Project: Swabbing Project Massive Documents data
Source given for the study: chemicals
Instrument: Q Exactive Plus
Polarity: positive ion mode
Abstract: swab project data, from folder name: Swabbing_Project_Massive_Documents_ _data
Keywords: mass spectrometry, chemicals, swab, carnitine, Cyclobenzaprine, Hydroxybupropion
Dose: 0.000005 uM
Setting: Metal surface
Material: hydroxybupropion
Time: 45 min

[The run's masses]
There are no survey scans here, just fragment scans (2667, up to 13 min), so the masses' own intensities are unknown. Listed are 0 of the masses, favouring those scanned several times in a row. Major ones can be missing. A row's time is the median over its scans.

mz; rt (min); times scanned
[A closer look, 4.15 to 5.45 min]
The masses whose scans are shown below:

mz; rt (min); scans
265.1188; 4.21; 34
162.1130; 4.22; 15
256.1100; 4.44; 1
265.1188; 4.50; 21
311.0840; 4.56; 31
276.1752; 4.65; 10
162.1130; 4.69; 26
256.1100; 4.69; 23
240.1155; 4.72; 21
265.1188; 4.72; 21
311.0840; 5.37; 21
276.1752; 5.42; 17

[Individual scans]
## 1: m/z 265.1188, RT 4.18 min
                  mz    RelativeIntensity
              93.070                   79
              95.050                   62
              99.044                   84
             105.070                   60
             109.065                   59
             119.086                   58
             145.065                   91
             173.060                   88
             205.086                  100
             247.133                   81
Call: Ion formula probably C13H17N2O4+.
Fragment ions: 93.070: C7H9+; 95.050: C6H7O+; 99.044: C5H7O2+; 105.070: C8H9+; 109.065: C7H9O+; 119.086: C9H11+; 145.065: C10H9O+; 173.060: C11H9O2+ (loss of C2H8N2O2); 205.086: C12H13O3+ (loss of CH4N2O)

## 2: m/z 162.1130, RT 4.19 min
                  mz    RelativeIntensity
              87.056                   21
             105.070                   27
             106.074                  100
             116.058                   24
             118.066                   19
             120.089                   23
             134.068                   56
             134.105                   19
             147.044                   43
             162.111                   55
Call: Ion formula C7H16NO3+; adduct and structure open. This scan alone may not settle the call. Some main peaks are unassigned, so the spectrum may be mixed.

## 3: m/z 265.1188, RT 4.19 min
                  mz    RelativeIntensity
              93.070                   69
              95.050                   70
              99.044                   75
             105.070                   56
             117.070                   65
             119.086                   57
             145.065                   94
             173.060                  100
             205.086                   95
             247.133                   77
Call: Ion formula probably C13H17N2O4+.
Fragment ions: 93.070: C7H9+; 95.050: C6H7O+; 99.044: C5H7O2+; 105.070: C8H9+; 117.070: C9H9+; 119.086: C9H11+; 145.065: C10H9O+; 173.060: C11H9O2+ (loss of C2H8N2O2); 205.086: C12H13O3+ (loss of CH4N2O)

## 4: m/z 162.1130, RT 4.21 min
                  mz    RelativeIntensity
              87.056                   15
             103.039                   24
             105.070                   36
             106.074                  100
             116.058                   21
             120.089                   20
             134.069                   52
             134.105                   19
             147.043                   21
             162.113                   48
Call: Ion formula probably C7H16NO3+. This scan alone may not settle the call. Some main peaks are unassigned, so the spectrum may be mixed.

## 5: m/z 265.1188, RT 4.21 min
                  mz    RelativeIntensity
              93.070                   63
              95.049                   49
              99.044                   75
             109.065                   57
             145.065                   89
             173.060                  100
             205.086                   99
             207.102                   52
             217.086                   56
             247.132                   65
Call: Ion formula probably C13H17N2O4+.
Fragment ions: 93.070: C7H9+; 95.049: C6H7O+; 99.044: C5H7O2+; 109.065: C7H9O+; 145.065: C10H9O+; 173.060: C11H9O2+ (loss of C2H8N2O2); 205.086: C12H13O3+ (loss of CH4N2O); 207.102: C12H15O3+ (loss of CH2N2O)

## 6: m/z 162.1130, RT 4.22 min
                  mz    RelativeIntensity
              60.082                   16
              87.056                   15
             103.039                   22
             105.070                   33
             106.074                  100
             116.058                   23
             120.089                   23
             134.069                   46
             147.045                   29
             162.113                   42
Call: Ion formula probably C7H16NO3+. This scan alone may not settle the call. Some main peaks are unassigned, so the spectrum may be mixed.

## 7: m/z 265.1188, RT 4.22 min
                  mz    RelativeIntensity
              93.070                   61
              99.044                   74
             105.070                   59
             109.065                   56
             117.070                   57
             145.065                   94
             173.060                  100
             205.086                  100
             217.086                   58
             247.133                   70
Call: Ion formula probably C13H17N2O4+.
Fragment ions: 93.070: C7H9+; 99.044: C5H7O2+; 105.070: C8H9+; 109.065: C7H9O+; 117.070: C9H9+; 145.065: C10H9O+; 173.060: C11H9O2+ (loss of C2H8N2O2); 205.086: C12H13O3+ (loss of CH4N2O)

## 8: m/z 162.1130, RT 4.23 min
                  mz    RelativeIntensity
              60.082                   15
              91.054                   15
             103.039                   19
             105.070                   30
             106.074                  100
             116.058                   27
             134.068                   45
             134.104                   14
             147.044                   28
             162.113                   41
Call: Ion formula probably C7H16NO3+. This scan alone may not settle the call. Some main peaks are unassigned, so the spectrum may be mixed.

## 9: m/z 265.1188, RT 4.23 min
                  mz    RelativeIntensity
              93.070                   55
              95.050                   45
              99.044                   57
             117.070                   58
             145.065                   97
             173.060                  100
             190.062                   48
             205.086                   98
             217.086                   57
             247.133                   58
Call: Ion formula probably C13H17N2O4+.
Fragment ions: 93.070: C7H9+; 95.050: C6H7O+; 99.044: C5H7O2+; 117.070: C9H9+; 145.065: C10H9O+; 173.060: C11H9O2+ (loss of C2H8N2O2); 190.062: C11H10O3+•; 205.086: C12H13O3+ (loss of CH4N2O)

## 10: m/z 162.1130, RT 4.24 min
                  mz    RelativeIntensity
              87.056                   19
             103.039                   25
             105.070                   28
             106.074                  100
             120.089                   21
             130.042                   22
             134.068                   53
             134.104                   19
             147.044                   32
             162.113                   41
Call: Ion formula probably C7H16NO3+. This scan alone may not settle the call. Some main peaks are unassigned, so the spectrum may be mixed.

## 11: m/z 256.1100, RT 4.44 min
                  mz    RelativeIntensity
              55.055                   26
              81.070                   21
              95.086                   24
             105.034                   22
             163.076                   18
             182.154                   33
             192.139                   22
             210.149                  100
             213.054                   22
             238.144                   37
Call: Ion formula probably C13H19ClNO2+. This spectrum alone may not be enough to confirm it.
Fragment ions: 55.055: C4H7+; 81.070: C6H9+; 95.086: C7H11+; 105.034: C7H5O+; 163.076: C10H11O2+ (loss of C3H8ClN); 192.139: C12H18NO+ (loss of CHClO); 213.054: C10H12ClNO2+•
Possible structures for C13H18ClNO2 [M+H]+ (probability): Radafaxine, CC1NC(C)(C)COC1(O)c1cccc(Cl)c1: 0.17; hydroxybupropion, CC(NC(C)(C)CO)C(=O)c1cccc(Cl)c1: 0.03; 2-(4-chlorophenyl)-3,5,5-trimethylmorpholin-2-ol, CC1NC(C)(C)COC1(O)c1ccc(Cl)cc1: 0.03; other: 0.77

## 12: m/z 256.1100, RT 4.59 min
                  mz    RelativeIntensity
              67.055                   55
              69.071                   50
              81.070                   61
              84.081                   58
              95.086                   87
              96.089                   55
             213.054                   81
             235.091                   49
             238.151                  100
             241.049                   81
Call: Likely formula C13H18ClNO2 ([M+H]+, ion C13H19ClNO2+). This scan alone may not settle the call.
Fragment ions: 67.055: C5H7+; 69.071: C5H9+; 81.070: C6H9+; 84.081: C5H10N+; 95.086: C7H11+; 213.054: C10H12ClNO2+•

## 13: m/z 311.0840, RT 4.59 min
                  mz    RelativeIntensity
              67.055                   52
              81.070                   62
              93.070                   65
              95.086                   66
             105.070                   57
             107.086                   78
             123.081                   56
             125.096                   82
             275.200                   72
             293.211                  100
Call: Ion formula probably C12H15N4O4S+. This scan alone may not settle the call.
Fragment ions: 67.055: C5H7+; 81.070: C6H9+; 93.070: C7H9+; 95.086: C7H11+; 105.070: C8H9+; 107.086: C8H11+; 123.081: C8H11O+; 125.096: C8H13O+

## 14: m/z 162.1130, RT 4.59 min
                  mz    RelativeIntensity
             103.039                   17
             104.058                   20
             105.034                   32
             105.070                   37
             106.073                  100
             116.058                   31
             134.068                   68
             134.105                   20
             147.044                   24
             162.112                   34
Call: Ion formula C7H16NO3+; adduct and structure open. This scan alone may not settle the call. Some main peaks are unassigned, so the spectrum may be mixed.

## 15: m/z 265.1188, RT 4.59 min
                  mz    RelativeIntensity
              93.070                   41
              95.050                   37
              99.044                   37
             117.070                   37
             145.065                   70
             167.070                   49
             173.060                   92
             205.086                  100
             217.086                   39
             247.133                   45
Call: Ion formula probably C13H17N2O4+. This scan alone may not settle the call.
Fragment ions: 93.070: C7H9+; 95.050: C6H7O+; 99.044: C5H7O2+; 117.070: C9H9+; 145.065: C10H9O+; 167.070: C9H11O3+ (loss of C4H6N2O); 173.060: C11H9O2+ (loss of C2H8N2O2); 205.086: C12H13O3+ (loss of CH4N2O)

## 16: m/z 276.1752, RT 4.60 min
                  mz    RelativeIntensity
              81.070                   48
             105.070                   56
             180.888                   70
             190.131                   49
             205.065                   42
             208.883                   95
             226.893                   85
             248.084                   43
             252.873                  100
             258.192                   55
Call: Ion formula C20H22N+; adduct and structure open. This scan alone may not settle the call.

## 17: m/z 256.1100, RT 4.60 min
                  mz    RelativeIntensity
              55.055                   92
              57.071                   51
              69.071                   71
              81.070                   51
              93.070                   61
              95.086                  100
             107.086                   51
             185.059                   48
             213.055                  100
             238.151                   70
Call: Likely formula C13H18ClNO2 ([M+H]+, ion C13H19ClNO2+). This scan alone may not settle the call.
Fragment ions: 55.055: C4H7+; 57.071: C4H9+; 69.071: C5H9+; 81.070: C6H9+; 93.070: C7H9+; 95.086: C7H11+; 107.086: C8H11+; 185.059: C9H12ClNO+•; 213.055: C10H12ClNO2+•

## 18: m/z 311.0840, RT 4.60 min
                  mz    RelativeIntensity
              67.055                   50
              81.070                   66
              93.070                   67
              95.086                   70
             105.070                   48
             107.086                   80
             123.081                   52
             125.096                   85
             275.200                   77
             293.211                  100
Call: Ion formula probably C12H15N4O4S+. This scan alone may not settle the call.
Fragment ions: 67.055: C5H7+; 81.070: C6H9+; 93.070: C7H9+; 95.086: C7H11+; 105.070: C8H9+; 107.086: C8H11+; 123.081: C8H11O+; 125.096: C8H13O+

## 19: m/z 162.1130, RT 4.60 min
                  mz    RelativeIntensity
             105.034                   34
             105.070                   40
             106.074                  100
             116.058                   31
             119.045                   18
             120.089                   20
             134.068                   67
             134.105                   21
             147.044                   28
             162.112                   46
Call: Ion formula C7H16NO3+; adduct and structure open. This scan alone may not settle the call. Some main peaks are unassigned, so the spectrum may be mixed.

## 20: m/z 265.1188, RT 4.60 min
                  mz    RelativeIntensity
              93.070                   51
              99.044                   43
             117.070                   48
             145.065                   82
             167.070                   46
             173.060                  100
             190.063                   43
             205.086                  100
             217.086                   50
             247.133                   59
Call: Ion formula probably C13H17N2O4+.
Fragment ions: 93.070: C7H9+; 99.044: C5H7O2+; 117.070: C9H9+; 145.065: C10H9O+; 167.070: C9H11O3+ (loss of C4H6N2O); 173.060: C11H9O2+ (loss of C2H8N2O2); 190.063: C11H10O3+•; 205.086: C12H13O3+ (loss of CH4N2O)

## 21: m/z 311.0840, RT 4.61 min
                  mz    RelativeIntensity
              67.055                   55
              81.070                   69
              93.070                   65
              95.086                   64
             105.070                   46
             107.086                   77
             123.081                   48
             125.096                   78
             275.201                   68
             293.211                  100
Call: Ion formula probably C12H15N4O4S+. This scan alone may not settle the call.
Fragment ions: 67.055: C5H7+; 81.070: C6H9+; 93.070: C7H9+; 95.086: C7H11+; 105.070: C8H9+; 107.086: C8H11+; 123.081: C8H11O+; 125.096: C8H13O+

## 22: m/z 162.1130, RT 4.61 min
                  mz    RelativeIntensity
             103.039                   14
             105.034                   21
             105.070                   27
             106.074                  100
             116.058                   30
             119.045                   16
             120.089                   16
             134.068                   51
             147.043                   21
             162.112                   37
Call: Ion formula C7H16NO3+; adduct and structure open. This scan alone may not settle the call. Some main peaks are unassigned, so the spectrum may be mixed.

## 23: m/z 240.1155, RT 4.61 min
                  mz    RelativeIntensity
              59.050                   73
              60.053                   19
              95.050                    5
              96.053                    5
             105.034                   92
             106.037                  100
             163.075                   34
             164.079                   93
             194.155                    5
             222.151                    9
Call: Fragments with one fitting formula: 95.050 C6H7O+, 59.050 C3H7O+.

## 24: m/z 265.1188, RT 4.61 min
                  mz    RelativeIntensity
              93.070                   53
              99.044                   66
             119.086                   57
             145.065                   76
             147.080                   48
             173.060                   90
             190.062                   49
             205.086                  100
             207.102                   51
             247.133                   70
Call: Ion formula probably C13H17N2O4+.
Fragment ions: 93.070: C7H9+; 99.044: C5H7O2+; 119.086: C9H11+; 145.065: C10H9O+; 147.080: C10H11O+; 173.060: C11H9O2+ (loss of C2H8N2O2); 190.062: C11H10O3+•; 205.086: C12H13O3+ (loss of CH4N2O); 207.102: C12H15O3+ (loss of CH2N2O)

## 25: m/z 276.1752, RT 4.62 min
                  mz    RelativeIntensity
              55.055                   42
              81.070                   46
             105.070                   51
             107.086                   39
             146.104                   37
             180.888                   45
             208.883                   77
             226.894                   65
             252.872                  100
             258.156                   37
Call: Ion formula C20H22N+; adduct and structure open. This scan alone may not settle the call.

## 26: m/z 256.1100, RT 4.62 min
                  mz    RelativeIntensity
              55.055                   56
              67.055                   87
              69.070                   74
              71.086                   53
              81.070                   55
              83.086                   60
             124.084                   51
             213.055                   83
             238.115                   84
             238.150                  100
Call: Likely formula C13H18ClNO2 ([M+H]+, ion C13H19ClNO2+). This scan alone may not settle the call.
Fragment ions: 55.055: C4H7+; 67.055: C5H7+; 69.070: C5H9+; 71.086: C5H11+; 81.070: C6H9+; 83.086: C6H11+; 213.055: C10H12ClNO2+•

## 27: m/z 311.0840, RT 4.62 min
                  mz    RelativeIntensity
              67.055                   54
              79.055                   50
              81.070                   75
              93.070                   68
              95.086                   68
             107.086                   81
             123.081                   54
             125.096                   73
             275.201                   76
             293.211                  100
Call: Fragments with one fitting formula: 107.086 C8H11+, 95.086 C7H11+, 93.070 C7H9+, 81.070 C6H9+, 79.055 C6H7+, 67.055 C5H7+.

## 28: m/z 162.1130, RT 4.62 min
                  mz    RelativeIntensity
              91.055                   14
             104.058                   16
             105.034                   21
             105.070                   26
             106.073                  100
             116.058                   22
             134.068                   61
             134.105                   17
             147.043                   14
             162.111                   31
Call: Ion formula C7H16NO3+; adduct and structure open. This scan alone may not settle the call. Some main peaks are unassigned, so the spectrum may be mixed.

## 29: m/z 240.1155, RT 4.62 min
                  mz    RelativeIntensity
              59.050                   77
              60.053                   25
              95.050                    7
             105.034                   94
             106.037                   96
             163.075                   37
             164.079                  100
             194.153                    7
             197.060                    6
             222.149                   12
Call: Fragments with one fitting formula: 59.050 C3H7O+.

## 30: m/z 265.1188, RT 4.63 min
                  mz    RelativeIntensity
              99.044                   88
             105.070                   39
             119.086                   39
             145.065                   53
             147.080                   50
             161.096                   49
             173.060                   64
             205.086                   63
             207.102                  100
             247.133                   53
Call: Likely Phenylacetylglutamine, NC(=O)CCC(NC(=O)Cc1ccccc1)C(=O)O (C13H16N2O4, [M+H]+). Class: Carboxylic acids and derivatives. This scan alone may not settle the call.
Fragment ions: 99.044: C5H7O2+; 105.070: C8H9+; 119.086: C9H11+; 145.065: C10H9O+; 147.080: C10H11O+; 161.096: C11H13O+; 173.060: C11H9O2+ (loss of C2H8N2O2); 205.086: C12H13O3+ (loss of CH4N2O); 207.102: C12H15O3+ (loss of CH2N2O)
Possible structures for C13H16N2O4 [M+H]+ (probability): Phenylacetylglutamine, NC(=O)CCC(NC(=O)Cc1ccccc1)C(=O)O: 0.75; 2-amino-5-oxo-5-[(2-phenylacetyl)amino]pentanoic acid, NC(CCC(=O)NC(=O)Cc1ccccc1)C(=O)O: 0.03; other: 0.22

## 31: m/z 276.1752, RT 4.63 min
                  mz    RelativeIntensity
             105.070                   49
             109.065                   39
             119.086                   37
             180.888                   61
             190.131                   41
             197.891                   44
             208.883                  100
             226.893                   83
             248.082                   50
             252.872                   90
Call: Ion formula probably C20H22N+. This scan alone may not settle the call.

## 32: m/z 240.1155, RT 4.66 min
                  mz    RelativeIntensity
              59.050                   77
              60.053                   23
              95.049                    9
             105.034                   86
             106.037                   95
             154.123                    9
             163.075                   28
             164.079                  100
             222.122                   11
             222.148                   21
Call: Fragments with one fitting formula: 59.050 C3H7O+.

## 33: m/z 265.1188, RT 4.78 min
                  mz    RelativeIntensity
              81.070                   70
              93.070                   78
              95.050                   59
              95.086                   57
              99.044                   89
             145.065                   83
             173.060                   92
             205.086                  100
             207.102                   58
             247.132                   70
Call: Ion formula probably C13H17N2O4+.
Fragment ions: 81.070: C6H9+; 93.070: C7H9+; 95.050: C6H7O+; 95.086: C7H11+; 99.044: C5H7O2+; 145.065: C10H9O+; 173.060: C11H9O2+ (loss of C2H8N2O2); 205.086: C12H13O3+ (loss of CH4N2O); 207.102: C12H15O3+ (loss of CH2N2O)

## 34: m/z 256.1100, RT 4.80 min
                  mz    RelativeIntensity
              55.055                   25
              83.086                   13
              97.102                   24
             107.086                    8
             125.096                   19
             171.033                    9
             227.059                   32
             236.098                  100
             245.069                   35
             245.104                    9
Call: Ion formula probably C13H19ClNO2+. This scan alone may not settle the call. Some main peaks are unassigned, so the spectrum may be mixed.

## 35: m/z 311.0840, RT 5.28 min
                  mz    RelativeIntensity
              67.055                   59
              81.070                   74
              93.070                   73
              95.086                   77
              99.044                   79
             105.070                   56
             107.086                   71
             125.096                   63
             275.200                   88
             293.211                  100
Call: Fragments with one fitting formula: 107.086 C8H11+, 105.070 C8H9+, 95.086 C7H11+, 93.070 C7H9+, 81.070 C6H9+, 67.055 C5H7+.

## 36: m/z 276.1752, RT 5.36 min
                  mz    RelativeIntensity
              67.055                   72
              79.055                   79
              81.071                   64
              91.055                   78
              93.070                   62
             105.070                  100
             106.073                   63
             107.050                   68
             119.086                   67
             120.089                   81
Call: Ion formula probably C20H22N+. This scan alone may not settle the call.

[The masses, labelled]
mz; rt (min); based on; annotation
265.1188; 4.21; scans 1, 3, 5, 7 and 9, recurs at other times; tentatively C13H17N2O4+ (perhaps background, or a peak's tail)
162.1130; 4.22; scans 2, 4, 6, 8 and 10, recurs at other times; probably C7H16NO3+ (the spectrum may be mixed) (perhaps background, or a peak's tail)
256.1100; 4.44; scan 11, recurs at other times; tentatively C13H19ClNO2+ (perhaps background, or a peak's tail)
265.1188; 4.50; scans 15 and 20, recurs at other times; tentatively C13H17N2O4+ (perhaps background, or a peak's tail)
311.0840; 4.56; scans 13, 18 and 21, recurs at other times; tentatively C12H15N4O4S+ (perhaps background, or a peak's tail)
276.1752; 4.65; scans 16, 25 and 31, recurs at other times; probably C20H22N+ (perhaps background, or a peak's tail)
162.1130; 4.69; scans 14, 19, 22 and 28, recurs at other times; probably C7H16NO3+ (the spectrum may be mixed) (perhaps background, or a peak's tail)
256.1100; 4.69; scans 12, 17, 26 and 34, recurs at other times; probably C13H18ClNO2 [M+H]+ (perhaps background, or a peak's tail)
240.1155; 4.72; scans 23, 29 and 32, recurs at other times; unknown (perhaps background, or a peak's tail)
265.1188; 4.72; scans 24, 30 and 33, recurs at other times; likely Phenylacetylglutamine, C13H16N2O4 [M+H]+ (perhaps background, or a peak's tail)
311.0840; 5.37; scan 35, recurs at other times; unknown (perhaps background, or a peak's tail)
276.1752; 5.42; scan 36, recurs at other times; tentatively C20H22N+ (perhaps background, or a peak's tail)